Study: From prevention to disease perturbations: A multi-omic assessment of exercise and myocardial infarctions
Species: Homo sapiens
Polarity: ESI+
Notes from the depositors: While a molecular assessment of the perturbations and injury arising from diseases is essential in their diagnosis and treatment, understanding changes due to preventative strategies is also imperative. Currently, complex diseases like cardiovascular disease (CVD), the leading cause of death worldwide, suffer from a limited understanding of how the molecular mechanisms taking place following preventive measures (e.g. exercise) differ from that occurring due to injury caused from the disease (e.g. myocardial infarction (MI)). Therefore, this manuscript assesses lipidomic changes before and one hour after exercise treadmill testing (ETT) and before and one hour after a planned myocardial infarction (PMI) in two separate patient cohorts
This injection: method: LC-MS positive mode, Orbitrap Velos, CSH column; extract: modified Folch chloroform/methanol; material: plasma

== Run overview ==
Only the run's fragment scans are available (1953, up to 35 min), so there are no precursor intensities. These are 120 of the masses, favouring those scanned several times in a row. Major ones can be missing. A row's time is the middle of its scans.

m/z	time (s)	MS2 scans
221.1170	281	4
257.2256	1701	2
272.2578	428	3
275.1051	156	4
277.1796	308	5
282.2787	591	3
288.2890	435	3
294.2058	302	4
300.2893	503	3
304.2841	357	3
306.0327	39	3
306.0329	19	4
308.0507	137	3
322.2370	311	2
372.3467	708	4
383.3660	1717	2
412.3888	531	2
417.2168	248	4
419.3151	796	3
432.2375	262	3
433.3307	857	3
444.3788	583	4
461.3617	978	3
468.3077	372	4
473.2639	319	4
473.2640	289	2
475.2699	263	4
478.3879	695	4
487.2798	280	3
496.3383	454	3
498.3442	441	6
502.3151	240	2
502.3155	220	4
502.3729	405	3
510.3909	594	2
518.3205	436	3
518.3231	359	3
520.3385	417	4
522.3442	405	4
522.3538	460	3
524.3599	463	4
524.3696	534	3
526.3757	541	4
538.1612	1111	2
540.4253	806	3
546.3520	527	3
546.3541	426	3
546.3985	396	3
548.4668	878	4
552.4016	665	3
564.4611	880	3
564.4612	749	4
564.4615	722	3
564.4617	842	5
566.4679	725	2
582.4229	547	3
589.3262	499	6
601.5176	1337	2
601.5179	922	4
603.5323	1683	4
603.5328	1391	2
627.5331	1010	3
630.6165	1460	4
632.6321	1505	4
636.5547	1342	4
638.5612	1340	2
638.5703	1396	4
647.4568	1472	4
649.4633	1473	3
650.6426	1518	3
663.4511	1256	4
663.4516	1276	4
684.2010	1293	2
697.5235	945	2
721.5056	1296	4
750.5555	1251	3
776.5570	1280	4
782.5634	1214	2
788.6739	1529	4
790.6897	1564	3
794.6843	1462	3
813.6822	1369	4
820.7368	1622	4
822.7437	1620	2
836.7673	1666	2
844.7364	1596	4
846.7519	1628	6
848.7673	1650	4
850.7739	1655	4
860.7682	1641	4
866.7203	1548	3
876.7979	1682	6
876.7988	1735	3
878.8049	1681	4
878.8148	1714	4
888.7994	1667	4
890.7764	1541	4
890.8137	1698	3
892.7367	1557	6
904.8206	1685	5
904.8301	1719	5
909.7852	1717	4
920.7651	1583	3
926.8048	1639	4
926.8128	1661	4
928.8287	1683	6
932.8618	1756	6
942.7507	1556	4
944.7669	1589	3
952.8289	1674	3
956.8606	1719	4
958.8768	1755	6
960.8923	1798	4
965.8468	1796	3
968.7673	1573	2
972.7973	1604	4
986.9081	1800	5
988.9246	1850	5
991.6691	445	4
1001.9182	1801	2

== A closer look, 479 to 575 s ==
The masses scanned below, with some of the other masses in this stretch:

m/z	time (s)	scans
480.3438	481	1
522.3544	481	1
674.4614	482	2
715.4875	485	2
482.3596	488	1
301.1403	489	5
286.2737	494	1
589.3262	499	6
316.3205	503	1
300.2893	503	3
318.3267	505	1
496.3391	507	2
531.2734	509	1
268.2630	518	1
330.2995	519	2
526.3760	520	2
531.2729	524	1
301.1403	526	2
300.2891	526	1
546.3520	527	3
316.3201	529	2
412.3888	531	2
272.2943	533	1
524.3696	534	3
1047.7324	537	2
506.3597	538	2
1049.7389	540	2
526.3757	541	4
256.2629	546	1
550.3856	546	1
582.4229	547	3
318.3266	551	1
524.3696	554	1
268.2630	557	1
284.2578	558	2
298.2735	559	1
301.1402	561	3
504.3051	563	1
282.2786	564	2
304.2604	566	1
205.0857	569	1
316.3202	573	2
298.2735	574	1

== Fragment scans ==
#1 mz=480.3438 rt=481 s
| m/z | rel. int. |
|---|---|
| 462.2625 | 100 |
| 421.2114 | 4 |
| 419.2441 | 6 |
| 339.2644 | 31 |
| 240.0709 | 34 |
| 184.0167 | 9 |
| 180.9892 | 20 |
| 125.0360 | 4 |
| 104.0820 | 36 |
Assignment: Best ion formula, uncertain: C24H51NO6P+. This scan alone may not settle the call.

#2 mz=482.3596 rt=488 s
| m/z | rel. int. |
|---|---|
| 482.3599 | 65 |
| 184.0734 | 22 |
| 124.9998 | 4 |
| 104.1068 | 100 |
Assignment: Probably LPC O-16:0, C24H52NO6P, as [M+H]+.
Peak formulas, by exact mass: 104.1068: C5H14NO+; 124.9998: C2H6O4P+; 184.0734: C5H15NO4P+; 482.3599: C24H53NO6P+ precursor

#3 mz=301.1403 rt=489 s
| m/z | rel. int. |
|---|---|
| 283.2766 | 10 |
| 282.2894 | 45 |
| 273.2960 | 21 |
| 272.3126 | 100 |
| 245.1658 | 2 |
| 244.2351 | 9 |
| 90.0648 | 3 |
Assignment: Best ion formula, uncertain: C16H22NaO4+. This ion alone may not settle the call. Some main peaks are unassigned, so the spectrum may be mixed.

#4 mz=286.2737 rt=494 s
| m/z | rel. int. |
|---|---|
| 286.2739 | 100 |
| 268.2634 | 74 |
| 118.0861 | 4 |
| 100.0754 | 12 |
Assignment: C17H36NO2+; most likely C17H35NO2 as [M+H]+. No structure assigned.
Peak formulas, by exact mass: 100.0754: C5H10NO+ (loss of C12H26O); 118.0861: C5H12NO2+ (loss of C12H24); 268.2634: C17H34NO+ (loss of H2O); 286.2739: C17H36NO2+ precursor

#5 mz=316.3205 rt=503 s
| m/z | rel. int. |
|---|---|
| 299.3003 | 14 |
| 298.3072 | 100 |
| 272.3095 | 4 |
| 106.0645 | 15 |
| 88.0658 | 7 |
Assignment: Ion formula C19H42NO2+; adduct and structure open.

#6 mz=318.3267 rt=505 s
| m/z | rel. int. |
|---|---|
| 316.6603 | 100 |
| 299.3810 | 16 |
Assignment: Best ion formula, uncertain: C19H42NO2+. What was isolated is the M+2 isotope of that ion.

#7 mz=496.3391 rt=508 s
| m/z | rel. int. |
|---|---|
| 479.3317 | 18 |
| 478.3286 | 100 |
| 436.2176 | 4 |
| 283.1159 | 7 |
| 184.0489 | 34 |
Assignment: Ion formula C24H51NO7P+; adduct and structure open. This scan alone may not settle the call.
Peak formulas, by exact mass: 478.3286: C24H49NO6P+ (loss of H2O)

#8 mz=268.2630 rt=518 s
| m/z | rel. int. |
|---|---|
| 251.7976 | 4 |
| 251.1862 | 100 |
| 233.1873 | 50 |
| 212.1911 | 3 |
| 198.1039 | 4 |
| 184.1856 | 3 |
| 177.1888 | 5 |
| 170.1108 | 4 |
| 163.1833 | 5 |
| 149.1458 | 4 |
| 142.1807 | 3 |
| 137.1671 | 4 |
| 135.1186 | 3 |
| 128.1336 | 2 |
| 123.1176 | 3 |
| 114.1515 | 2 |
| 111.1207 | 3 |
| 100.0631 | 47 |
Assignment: Ion formula C17H34NO+; adduct and structure open. This scan alone may not settle the call. Some main peaks are unassigned, so the spectrum may be mixed.

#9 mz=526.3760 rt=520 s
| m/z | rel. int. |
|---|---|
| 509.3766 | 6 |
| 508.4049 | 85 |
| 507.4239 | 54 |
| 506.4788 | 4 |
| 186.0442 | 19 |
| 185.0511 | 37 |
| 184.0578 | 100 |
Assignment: Best ion formula, uncertain: C26H55NO7P+. What was isolated is the M+2 isotope of that ion.

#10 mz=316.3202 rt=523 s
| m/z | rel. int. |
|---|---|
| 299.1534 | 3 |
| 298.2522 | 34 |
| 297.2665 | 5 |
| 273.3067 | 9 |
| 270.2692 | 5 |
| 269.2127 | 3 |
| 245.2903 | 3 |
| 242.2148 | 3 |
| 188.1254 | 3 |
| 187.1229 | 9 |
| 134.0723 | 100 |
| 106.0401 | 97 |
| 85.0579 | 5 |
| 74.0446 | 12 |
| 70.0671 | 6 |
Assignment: Best ion formula, uncertain: C19H42NO2+. This scan alone may not settle the call.

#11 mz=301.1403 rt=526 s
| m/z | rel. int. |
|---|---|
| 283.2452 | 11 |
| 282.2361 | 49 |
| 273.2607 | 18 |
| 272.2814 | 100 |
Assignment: Best ion formula, uncertain: C16H22NaO4+. Some main peaks are unassigned, so the spectrum may be mixed.

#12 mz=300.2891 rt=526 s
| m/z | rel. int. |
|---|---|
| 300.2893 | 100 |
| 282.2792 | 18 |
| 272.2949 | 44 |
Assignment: C18H38NO2+; most likely C18H37NO2 as [M+H]+. No structure assigned.
Peak formulas, by exact mass: 272.2949: C17H38NO+ (loss of CO); 282.2792: C18H36NO+ (loss of H2O); 300.2893: C18H38NO2+ precursor

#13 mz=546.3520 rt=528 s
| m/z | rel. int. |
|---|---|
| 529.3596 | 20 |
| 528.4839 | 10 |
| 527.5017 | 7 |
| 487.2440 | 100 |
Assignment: Best ion formula, uncertain: C26H54NNaO7P+. This scan alone may not settle the call. Some main peaks are unassigned, so the spectrum may be mixed.

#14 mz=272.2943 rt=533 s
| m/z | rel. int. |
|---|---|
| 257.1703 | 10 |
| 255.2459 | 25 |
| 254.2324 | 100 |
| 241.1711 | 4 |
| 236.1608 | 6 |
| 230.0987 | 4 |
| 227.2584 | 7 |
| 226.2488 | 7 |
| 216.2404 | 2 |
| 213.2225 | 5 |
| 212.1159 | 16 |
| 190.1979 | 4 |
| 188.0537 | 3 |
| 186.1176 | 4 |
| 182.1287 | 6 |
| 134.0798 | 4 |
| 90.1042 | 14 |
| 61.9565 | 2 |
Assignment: Best ion formula, uncertain: C17H38NO+. May be an in-source fragment. Some main peaks are unassigned, so the spectrum may be mixed.

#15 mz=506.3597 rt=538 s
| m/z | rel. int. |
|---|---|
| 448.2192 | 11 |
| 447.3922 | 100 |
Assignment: Ion formula C26H53NO6P+; adduct and structure open. This scan alone may not settle the call.

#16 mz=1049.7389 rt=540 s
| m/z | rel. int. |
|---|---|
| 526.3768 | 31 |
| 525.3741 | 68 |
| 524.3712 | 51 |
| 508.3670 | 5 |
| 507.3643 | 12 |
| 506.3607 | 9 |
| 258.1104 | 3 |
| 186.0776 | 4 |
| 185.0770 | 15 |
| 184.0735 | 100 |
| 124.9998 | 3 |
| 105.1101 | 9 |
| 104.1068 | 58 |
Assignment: Ion formula C52H109N2O14P2+; adduct and structure open. What was isolated is the M+2 isotope of that ion.

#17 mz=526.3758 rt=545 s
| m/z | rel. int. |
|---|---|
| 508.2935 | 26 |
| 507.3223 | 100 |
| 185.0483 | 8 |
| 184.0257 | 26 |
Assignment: Ion formula C26H55NO7P+; adduct and structure open. What was isolated is the M+2 isotope of that ion.

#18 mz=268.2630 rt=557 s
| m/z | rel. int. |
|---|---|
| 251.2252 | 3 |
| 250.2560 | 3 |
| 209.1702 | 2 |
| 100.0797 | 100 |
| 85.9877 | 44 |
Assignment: Best ion formula, uncertain: C17H34NO+. Some main peaks are unassigned, so the spectrum may be mixed.

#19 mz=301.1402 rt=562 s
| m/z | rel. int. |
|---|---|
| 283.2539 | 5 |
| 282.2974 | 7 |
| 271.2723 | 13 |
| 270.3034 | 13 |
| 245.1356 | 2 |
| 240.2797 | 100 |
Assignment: Best ion formula, uncertain: C16H22NaO4+. This scan alone may not settle the call. Some main peaks are unassigned, so the spectrum may be mixed.

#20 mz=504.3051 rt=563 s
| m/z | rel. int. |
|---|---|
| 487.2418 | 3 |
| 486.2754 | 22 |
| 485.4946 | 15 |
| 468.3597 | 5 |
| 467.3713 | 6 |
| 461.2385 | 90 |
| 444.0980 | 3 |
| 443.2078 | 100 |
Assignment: Ion formula C23H48NNaO7P+; adduct and structure open. This scan alone may not settle the call. Some main peaks are unassigned, so the spectrum may be mixed.

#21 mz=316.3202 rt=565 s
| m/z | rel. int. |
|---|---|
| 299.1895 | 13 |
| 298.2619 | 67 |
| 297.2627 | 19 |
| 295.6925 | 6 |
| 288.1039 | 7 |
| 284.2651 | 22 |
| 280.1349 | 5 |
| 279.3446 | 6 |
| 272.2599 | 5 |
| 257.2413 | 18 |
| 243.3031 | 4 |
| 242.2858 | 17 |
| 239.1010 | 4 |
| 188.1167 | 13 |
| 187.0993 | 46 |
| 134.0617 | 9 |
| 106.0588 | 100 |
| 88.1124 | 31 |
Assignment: Best ion formula, uncertain: C19H42NO2+.

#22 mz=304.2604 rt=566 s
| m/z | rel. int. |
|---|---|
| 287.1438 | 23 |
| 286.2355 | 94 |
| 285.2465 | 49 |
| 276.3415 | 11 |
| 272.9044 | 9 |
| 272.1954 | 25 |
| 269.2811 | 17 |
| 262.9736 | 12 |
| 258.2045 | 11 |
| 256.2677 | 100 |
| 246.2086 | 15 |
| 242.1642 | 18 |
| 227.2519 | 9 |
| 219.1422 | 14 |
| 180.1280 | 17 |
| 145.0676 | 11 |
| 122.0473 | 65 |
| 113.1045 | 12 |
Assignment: Ion formula C18H35NNaO+; adduct and structure open. This ion alone may not settle the call. Some main peaks are unassigned, so the spectrum may be mixed.

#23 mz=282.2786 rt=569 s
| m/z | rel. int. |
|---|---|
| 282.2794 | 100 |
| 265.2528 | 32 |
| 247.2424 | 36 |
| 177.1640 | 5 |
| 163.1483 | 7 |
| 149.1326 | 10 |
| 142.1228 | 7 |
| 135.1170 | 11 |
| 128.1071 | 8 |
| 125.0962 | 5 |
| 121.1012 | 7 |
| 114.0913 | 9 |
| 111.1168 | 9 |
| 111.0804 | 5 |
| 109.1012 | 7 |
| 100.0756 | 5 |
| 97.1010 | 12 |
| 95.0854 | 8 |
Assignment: Tentatively the lipid FA 18:1 amide (C18H35NO, [M+H]+).
Peak formulas, by exact mass: 95.0854: C7H11+ (loss of C11H25NO); 97.1010: C7H13+ (loss of C11H23NO); 100.0756: C5H10NO+ (loss of C13H26); 109.1012: C8H13+ (loss of C10H23NO); 111.0804: C7H11O+ (loss of C11H25N); 111.1168: C8H15+ (loss of C10H21NO); 114.0913: C6H12NO+ (loss of C12H24); 121.1012: C9H13+; 125.0962: C8H13O+ (loss of C10H23N); 128.1071: C7H14NO+ (loss of C11H22); 135.1170: C10H15+; 142.1228: C8H16NO+ (loss of C10H20); 149.1326: C11H17+; 247.2424: C18H31+ (loss of H2O + NH3); 265.2528: C18H33O+ (loss of NH3); 282.2794: C18H36NO+ precursor

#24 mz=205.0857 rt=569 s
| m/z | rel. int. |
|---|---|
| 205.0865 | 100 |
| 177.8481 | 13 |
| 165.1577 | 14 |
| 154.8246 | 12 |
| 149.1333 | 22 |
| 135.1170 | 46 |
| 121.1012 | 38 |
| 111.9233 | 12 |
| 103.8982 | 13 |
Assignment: Ion formula C12H13O3+; adduct and structure open. This scan alone may not settle the call.

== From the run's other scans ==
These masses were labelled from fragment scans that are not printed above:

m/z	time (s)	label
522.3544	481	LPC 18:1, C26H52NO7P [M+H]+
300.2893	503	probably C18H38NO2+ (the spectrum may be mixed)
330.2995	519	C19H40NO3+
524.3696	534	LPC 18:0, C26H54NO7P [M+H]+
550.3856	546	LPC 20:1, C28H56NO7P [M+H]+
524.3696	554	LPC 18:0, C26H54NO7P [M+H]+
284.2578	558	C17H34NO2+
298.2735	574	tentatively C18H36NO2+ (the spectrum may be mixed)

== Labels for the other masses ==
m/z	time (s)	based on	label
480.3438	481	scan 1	tentatively C24H51NO6P+
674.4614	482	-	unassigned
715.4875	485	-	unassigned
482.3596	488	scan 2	likely LPC O-16:0, C24H52NO6P [M+H]+
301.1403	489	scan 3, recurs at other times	tentatively C16H22NaO4+ (the spectrum may be mixed) (perhaps background, or a peak's tail)
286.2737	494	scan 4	probably C17H35NO2 [M+H]+
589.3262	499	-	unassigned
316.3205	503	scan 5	probably C19H42NO2+
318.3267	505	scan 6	perhaps an isotope peak of C19H42NO2+
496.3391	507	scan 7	probably C24H51NO7P+
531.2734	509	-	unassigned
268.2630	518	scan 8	probably C17H34NO+ (the spectrum may be mixed)
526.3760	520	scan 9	perhaps an isotope peak of C26H55NO7P+
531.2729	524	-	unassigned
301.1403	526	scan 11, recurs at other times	tentatively C16H22NaO4+ (the spectrum may be mixed) (perhaps background, or a peak's tail)
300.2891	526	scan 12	probably C18H37NO2 [M+H]+
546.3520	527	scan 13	tentatively C26H54NNaO7P+ (the spectrum may be mixed)
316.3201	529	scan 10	tentatively C19H42NO2+
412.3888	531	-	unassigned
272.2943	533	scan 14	tentatively C17H38NO+ (the spectrum may be mixed)
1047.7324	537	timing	probably [2M+H]+ of the molecule that gives 524.3696 (LPC 18:0)
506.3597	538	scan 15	probably C26H53NO6P+
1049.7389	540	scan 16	perhaps an isotope peak of C52H109N2O14P2+
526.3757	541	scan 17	perhaps an isotope peak of C26H55NO7P+
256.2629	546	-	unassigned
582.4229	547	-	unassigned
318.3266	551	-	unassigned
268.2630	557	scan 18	tentatively C17H34NO+ (the spectrum may be mixed)
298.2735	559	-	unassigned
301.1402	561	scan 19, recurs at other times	tentatively C16H22NaO4+ (the spectrum may be mixed) (perhaps background, or a peak's tail)
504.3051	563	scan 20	probably C23H48NNaO7P+ (the spectrum may be mixed)
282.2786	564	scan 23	tentatively FA 18:1 amide, C18H35NO [M+H]+, usually a lab contaminant
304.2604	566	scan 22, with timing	probably [M+Na]+ of the molecule that gives 282.2786 (tentatively FA 18:1 amide), usually a lab contaminant
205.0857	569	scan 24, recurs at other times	probably C12H13O3+ (perhaps background, or a peak's tail)
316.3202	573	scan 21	tentatively C19H42NO2+

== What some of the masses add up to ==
- At 534 s, 2 masses probably come from one molecule, LPC 18:0 (C26H54NO7P): 524.3696 [M+H]+ and 1047.7324 [2M+H]+.
- At 564 s, 2 masses probably come from one molecule, tentatively FA 18:1 amide (C18H35NO), usually a lab contaminant: 282.2786 [M+H]+ and 304.2604 [M+Na]+.